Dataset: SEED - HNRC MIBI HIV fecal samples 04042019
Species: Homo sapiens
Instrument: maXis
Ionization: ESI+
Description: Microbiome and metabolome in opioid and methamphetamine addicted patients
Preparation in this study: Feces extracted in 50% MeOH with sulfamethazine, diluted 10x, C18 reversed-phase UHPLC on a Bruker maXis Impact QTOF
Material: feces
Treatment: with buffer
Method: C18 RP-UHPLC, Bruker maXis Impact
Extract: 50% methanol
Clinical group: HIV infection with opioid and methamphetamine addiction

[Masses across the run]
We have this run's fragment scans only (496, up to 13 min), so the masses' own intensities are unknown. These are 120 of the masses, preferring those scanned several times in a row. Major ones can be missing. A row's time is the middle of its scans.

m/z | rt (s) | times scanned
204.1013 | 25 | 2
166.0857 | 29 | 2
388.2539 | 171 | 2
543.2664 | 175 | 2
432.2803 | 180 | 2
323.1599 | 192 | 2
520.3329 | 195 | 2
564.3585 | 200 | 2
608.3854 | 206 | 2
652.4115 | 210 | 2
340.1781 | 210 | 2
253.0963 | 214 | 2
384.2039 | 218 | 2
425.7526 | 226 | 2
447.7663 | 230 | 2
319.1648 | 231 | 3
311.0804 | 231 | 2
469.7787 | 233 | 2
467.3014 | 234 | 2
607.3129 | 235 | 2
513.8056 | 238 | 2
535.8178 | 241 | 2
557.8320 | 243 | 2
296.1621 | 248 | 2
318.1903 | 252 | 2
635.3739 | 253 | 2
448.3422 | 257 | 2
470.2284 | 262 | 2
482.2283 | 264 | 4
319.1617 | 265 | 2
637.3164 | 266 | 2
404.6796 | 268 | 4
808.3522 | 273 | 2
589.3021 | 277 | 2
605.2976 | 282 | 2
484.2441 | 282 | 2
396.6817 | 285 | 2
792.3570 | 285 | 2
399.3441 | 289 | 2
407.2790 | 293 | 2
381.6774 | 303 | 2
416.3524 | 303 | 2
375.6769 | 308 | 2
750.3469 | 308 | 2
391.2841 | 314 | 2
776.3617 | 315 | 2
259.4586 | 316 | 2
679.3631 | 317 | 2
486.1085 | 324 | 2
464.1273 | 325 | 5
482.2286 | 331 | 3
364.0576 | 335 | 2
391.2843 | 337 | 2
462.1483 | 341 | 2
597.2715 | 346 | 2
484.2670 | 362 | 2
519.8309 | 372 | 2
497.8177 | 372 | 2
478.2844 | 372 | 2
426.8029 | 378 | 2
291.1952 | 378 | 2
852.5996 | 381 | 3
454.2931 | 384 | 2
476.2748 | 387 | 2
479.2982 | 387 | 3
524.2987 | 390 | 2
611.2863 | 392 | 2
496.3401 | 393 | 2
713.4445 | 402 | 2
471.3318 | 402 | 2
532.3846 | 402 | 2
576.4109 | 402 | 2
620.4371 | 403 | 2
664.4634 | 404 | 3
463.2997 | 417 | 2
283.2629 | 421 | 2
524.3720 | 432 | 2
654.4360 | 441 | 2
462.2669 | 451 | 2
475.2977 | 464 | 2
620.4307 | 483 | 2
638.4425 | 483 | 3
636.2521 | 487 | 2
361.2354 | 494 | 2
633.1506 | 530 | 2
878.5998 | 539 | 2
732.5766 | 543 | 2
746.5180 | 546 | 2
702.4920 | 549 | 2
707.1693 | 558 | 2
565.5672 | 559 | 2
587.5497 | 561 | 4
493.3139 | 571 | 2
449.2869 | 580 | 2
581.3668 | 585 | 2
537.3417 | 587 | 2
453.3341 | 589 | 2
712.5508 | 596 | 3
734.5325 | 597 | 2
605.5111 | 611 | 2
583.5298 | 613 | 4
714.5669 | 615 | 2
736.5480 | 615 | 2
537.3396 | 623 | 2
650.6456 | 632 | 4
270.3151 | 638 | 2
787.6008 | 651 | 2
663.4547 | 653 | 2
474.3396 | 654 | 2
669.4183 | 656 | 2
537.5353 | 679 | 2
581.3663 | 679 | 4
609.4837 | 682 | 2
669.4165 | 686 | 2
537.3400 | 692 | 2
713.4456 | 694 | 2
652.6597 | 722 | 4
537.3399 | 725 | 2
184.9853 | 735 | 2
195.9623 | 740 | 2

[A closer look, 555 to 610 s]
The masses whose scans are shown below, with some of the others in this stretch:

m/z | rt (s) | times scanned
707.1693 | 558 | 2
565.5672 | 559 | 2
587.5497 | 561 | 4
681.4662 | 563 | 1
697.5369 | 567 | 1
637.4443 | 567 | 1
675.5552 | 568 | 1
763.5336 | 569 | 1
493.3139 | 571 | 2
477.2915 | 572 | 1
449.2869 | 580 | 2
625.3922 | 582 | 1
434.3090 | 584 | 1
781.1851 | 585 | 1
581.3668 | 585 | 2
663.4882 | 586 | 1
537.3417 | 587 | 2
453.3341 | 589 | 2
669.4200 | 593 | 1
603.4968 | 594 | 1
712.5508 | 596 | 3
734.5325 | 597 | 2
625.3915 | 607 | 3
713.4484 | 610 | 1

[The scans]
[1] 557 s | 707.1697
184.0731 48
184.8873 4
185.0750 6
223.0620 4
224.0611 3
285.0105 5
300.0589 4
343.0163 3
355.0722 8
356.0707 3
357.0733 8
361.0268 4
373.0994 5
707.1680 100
Likely siloxane background ion. This scan alone may not settle the call.

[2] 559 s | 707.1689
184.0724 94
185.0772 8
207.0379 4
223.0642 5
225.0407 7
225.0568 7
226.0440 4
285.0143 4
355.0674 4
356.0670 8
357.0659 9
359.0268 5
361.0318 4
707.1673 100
Likely siloxane background ion. This scan alone may not settle the call.

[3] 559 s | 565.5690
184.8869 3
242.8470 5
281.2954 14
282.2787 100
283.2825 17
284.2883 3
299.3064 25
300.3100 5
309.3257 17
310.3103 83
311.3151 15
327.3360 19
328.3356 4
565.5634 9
Likely N-[2-(hexadecanoylamino)ethyl]octadecanamide, CCCCCCCCCCCCCCCCCC(=O)NCCNC(=O)CCCCCCCCCCCCCCC or a close isomer (C36H72N2O2, [M+H]+).
Assigned peaks: m/z 281.2954 C18H37N2+; m/z 282.2787 C18H36NO+; m/z 299.3064 C18H39N2O+; m/z 309.3257 C20H41N2+; m/z 310.3103 C20H40NO+; m/z 327.3360 C20H43N2O+; m/z 565.5634 precursor

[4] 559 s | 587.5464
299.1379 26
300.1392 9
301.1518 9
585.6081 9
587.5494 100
Appears at about the same time as scan 3, and the two masses fit one molecule, C36H72N2O2, as [M+H]+ there and [M+Na]+ here. That would make the ion C36H72N2NaO2+.

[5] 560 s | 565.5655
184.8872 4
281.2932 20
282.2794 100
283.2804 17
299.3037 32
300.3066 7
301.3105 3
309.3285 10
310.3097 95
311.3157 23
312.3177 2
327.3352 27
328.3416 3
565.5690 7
Likely N-[2-(hexadecanoylamino)ethyl]octadecanamide, CCCCCCCCCCCCCCCCCC(=O)NCCNC(=O)CCCCCCCCCCCCCCC or a close isomer (C36H72N2O2, [M+H]+).
Assigned peaks: m/z 281.2932 C18H37N2+; m/z 282.2794 C18H36NO+; m/z 299.3037 C18H39N2O+; m/z 310.3097 C20H40NO+; m/z 327.3352 C20H43N2O+; m/z 565.5690 precursor

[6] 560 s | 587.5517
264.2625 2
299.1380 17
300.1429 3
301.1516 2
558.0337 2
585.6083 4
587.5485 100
Comes out with scan 3, and together they fit one molecule, C36H72N2O2, as [M+H]+ there and [M+Na]+ here. The ion is then C36H72N2NaO2+.

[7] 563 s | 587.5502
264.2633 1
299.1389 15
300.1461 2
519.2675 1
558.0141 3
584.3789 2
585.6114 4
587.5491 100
Elutes with scan 3, and together they fit one molecule, C36H72N2O2, as [M+H]+ there and [M+Na]+ here. So this ion is probably C36H72N2NaO2+.

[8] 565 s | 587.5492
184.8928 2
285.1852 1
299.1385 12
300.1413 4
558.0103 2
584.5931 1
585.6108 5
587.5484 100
Appears at about the same time as scan 3, and together they fit one molecule, C36H72N2O2, as [M+H]+ there and [M+Na]+ here. So this ion is probably C36H72N2NaO2+.

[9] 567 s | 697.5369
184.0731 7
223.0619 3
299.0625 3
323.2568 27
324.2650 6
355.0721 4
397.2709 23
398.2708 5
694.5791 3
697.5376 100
Ion C42H74NaO6+, likely [M+Na]+ of C42H74O6; structure open.
Assigned peaks: m/z 397.2709 C24H38NaO3+; m/z 697.5376 precursor
Chance of each structure for C42H74O6 [M+Na]+: CCCCCCC(O)CCCCCCCCCCC(=O)OC1CCC2(C)C(CCC3C2CC(O)C2(C)C(C(C)CCC(=O)O)CCC32)C1 (in silico) 0.14; CCCCCCC(O)CCCCCCCCCCC(=O)OC1CCC2(C)C(C1)CC(O)C1C2CCC2(C)C(C(C)CCC(=O)O)CCC12 (in silico) 0.04; something else 0.82

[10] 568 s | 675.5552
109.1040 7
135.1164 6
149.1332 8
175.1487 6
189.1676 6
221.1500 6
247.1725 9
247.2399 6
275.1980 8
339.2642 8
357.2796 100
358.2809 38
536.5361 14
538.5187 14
Appears at about the same time as scan 9, and the two masses fit one molecule, C42H74O6, as [M+Na]+ there and [M+H]+ here. The ion is then C42H75O6+.
Assigned peaks: m/z 135.1164 C10H15+; m/z 175.1487 C13H19+; m/z 357.2796 C24H37O2+
Chance of each structure for C42H74O6 [M+H]+: CCCCCCC(O)CCCCCCCCCCC(=O)OC1CCC2(C)C(CCC3C2CC(O)C2(C)C(C(C)CCC(=O)O)CCC32)C1 (in silico) 0.06; CCCCCCC(O)CCCCCCCCCCC(=O)OC1CCC2(C)C(C1)CC(O)C1C2CCC2(C)C(C(C)CCC(=O)O)CCC12 (in silico) 0.04; something else 0.90

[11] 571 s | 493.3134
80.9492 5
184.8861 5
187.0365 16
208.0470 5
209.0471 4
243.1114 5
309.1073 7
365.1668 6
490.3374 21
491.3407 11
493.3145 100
Ion formula C26H46NaO7+; adduct and structure open. This ion alone may not settle the call.

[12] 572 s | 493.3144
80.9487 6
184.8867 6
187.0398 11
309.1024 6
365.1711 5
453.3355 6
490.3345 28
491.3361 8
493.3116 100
Ion formula probably C26H46NaO7+. This ion alone may not settle the call.

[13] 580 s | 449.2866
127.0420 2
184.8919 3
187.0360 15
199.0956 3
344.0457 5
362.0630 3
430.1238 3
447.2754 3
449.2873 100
Ion formula probably C24H42NaO6+. This ion alone may not settle the call.

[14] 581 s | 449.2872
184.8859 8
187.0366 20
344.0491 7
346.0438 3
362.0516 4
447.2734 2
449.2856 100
Ion formula probably C24H42NaO6+. This ion alone may not settle the call.

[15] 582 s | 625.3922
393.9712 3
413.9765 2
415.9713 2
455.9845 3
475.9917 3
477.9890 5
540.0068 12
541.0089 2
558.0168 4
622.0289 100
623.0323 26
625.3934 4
Ion formula probably C34H57O10+. This spectrum alone may not be enough to confirm it. Much of the strong signal is not assigned to this ion.

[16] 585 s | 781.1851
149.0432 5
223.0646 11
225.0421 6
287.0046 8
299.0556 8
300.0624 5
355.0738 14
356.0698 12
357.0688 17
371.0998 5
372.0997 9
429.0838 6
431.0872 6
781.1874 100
Likely siloxane background ion. This scan alone may not settle the call.

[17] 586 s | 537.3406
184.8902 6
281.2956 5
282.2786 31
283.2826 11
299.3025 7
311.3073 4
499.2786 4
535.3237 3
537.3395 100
Ion formula probably C28H50NaO8+. This ion alone may not settle the call.

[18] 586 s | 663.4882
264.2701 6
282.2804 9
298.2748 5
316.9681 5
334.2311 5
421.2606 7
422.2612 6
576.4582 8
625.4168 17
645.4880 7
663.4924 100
Ion formula probably C36H68N2NaO7+. This scan alone may not settle the call.

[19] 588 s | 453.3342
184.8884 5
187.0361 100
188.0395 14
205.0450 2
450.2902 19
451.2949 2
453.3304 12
Ion formula probably C28H46NaO3+.
Assigned peaks: m/z 187.0361 C9H8NaO3+; m/z 453.3304 precursor
Chance of each structure for C28H46O3 [M+Na]+: Cc1c(O)cc2c(c1C=O)OC(C)(CCCC(C)CCCC(C)CCCC(C)C)CC2 0.11; Cc1cc(O)c(C=O)c2c1OC(C)(CCCC(C)CCCC(C)CCCC(C)C)CC2 0.10; CC(=O)c1c(O)ccc2c1OC(C)(CCCC(C)CCCC(C)CCCC(C)C)CC2 0.06; CC(=O)c1cc2c(cc1O)OC(C)(CCCC(C)CCCC(C)CCCC(C)C)CC2 0.04; something else 0.69

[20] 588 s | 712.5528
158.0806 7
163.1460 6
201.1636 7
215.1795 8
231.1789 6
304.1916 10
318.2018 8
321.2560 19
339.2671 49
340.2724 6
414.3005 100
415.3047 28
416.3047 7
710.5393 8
Tentatively CCCCCC=CCC=CCCCCCCCC(=O)OC1CCC2(C)C(CCC3C2CC(O)C2(C)C(C(C)CCC(=O)NCC(=O)O)CCC32)C1 or a related isomer (C44H73NO6, [M+H]+).
Assigned peaks: m/z 158.0806 C7H12NO3+; m/z 201.1636 C15H21+; m/z 215.1795 C16H23+; m/z 304.1916 C18H26NO3+; m/z 321.2560 C24H33+; m/z 339.2671 C24H35O+; m/z 414.3005 C26H40NO3+

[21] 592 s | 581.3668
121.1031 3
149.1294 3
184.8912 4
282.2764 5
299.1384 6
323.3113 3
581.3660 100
Ion formula probably C30H54NaO9+. This ion alone may not settle the call.

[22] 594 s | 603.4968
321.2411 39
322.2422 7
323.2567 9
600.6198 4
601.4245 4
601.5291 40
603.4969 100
Ion formula probably C36H68NaO5+. This scan alone may not settle the call.

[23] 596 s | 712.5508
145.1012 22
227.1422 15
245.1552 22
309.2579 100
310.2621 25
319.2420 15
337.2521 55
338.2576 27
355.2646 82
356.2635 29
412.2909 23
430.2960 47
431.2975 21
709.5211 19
Ion formula C44H74NO6+; adduct and structure open. This scan alone may not settle the call.

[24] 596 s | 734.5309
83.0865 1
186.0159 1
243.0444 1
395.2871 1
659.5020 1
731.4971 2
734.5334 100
Comes out with scan 20, and together they fit one molecule, C44H73NO6, as [M+H]+ there and [M+Na]+ here. That would make the ion C44H73NNaO6+.

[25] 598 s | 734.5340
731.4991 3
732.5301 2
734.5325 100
Appears at about the same time as scan 20, and the two masses fit one molecule, C44H73NO6, as [M+H]+ there and [M+Na]+ here. So this ion is probably C44H73NNaO6+.

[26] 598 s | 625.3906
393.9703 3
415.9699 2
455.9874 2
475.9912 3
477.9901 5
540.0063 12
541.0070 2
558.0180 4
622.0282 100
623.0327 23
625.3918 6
Ion formula C32H58NaO10+; adduct and structure open. This ion alone may not settle the call. Much of the strong signal is not assigned to this ion.

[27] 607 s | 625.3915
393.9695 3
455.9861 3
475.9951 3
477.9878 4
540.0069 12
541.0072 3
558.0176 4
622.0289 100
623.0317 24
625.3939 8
Ion formula probably C34H57O10+. This spectrum alone may not be enough to confirm it. Much of the strong signal is not assigned to this ion.

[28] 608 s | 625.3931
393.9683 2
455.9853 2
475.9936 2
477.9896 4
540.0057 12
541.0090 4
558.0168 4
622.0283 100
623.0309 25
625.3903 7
Ion formula probably C34H57O10+. This spectrum alone may not be enough to confirm it. Much of the strong signal is not assigned to this ion.

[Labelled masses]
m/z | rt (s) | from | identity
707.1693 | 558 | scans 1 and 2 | probably a siloxane background ion
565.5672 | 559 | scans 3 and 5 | likely N-[2-(hexadecanoylamino)ethyl]octadecanamide or an isomer, C36H72N2O2 [M+H]+, usually a lab contaminant
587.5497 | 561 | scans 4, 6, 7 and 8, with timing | probably [M+Na]+ of the molecule that gives 565.5672 (likely N-[2-(hexadecanoylamino)ethyl]octadecanamide or an isomer), usually a lab contaminant
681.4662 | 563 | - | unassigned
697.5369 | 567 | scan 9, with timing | probably [M+Na]+ of the molecule that gives 675.5552 (C42H74O6)
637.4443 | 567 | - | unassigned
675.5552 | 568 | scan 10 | probably C42H74O6 [M+H]+
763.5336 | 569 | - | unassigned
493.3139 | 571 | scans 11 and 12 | probably C26H46NaO7+
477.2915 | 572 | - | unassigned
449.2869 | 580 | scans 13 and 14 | tentatively C24H42NaO6+
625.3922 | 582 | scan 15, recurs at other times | tentatively C34H57O10+ (the spectrum may be mixed) (perhaps background, or a peak's tail)
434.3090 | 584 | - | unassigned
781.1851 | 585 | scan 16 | probably a siloxane background ion
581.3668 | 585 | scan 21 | tentatively C30H54NaO9+
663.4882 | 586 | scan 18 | tentatively C36H68N2NaO7+
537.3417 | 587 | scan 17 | tentatively C28H50NaO8+
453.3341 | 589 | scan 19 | tentatively C28H46NaO3+
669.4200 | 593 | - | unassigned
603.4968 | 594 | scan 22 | tentatively C36H68NaO5+
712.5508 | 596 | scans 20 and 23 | tentatively CCCCCC=CCC=CCCCCCCCC(=O)OC1CCC2(C)C(CCC3C2CC(O)C2(C)C(C(C)CCC(=O)NCC(=O)O)CCC32)C1 or an isomer, C44H73NO6 [M+H]+
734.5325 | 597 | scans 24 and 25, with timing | probably [M+Na]+ of the molecule that gives 712.5508 (C44H73NO6)
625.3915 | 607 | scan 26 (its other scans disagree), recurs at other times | probably C32H58NaO10+ (the spectrum may be mixed) (perhaps background, or a peak's tail)
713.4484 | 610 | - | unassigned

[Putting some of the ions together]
- At 559 s, 2 masses probably come from one molecule, likely N-[2-(hexadecanoylamino)ethyl]octadecanamide or an isomer (C36H72N2O2), usually a lab contaminant: 565.5672 [M+H]+ and 587.5497 [M+Na]+.
- At 568 s, 2 masses probably come from one molecule, C42H74O6: 675.5552 [M+H]+ and 697.5369 [M+Na]+.
- At 596 s, 2 masses probably come from one molecule, tentatively CCCCCC=CCC=CCCCCCCCC(=O)OC1CCC2(C)C(CCC3C2CC(O)C2(C)C(C(C)CCC(=O)NCC(=O)O)CCC32)C1 or an isomer (C44H73NO6): 712.5508 [M+H]+ and 734.5325 [M+Na]+.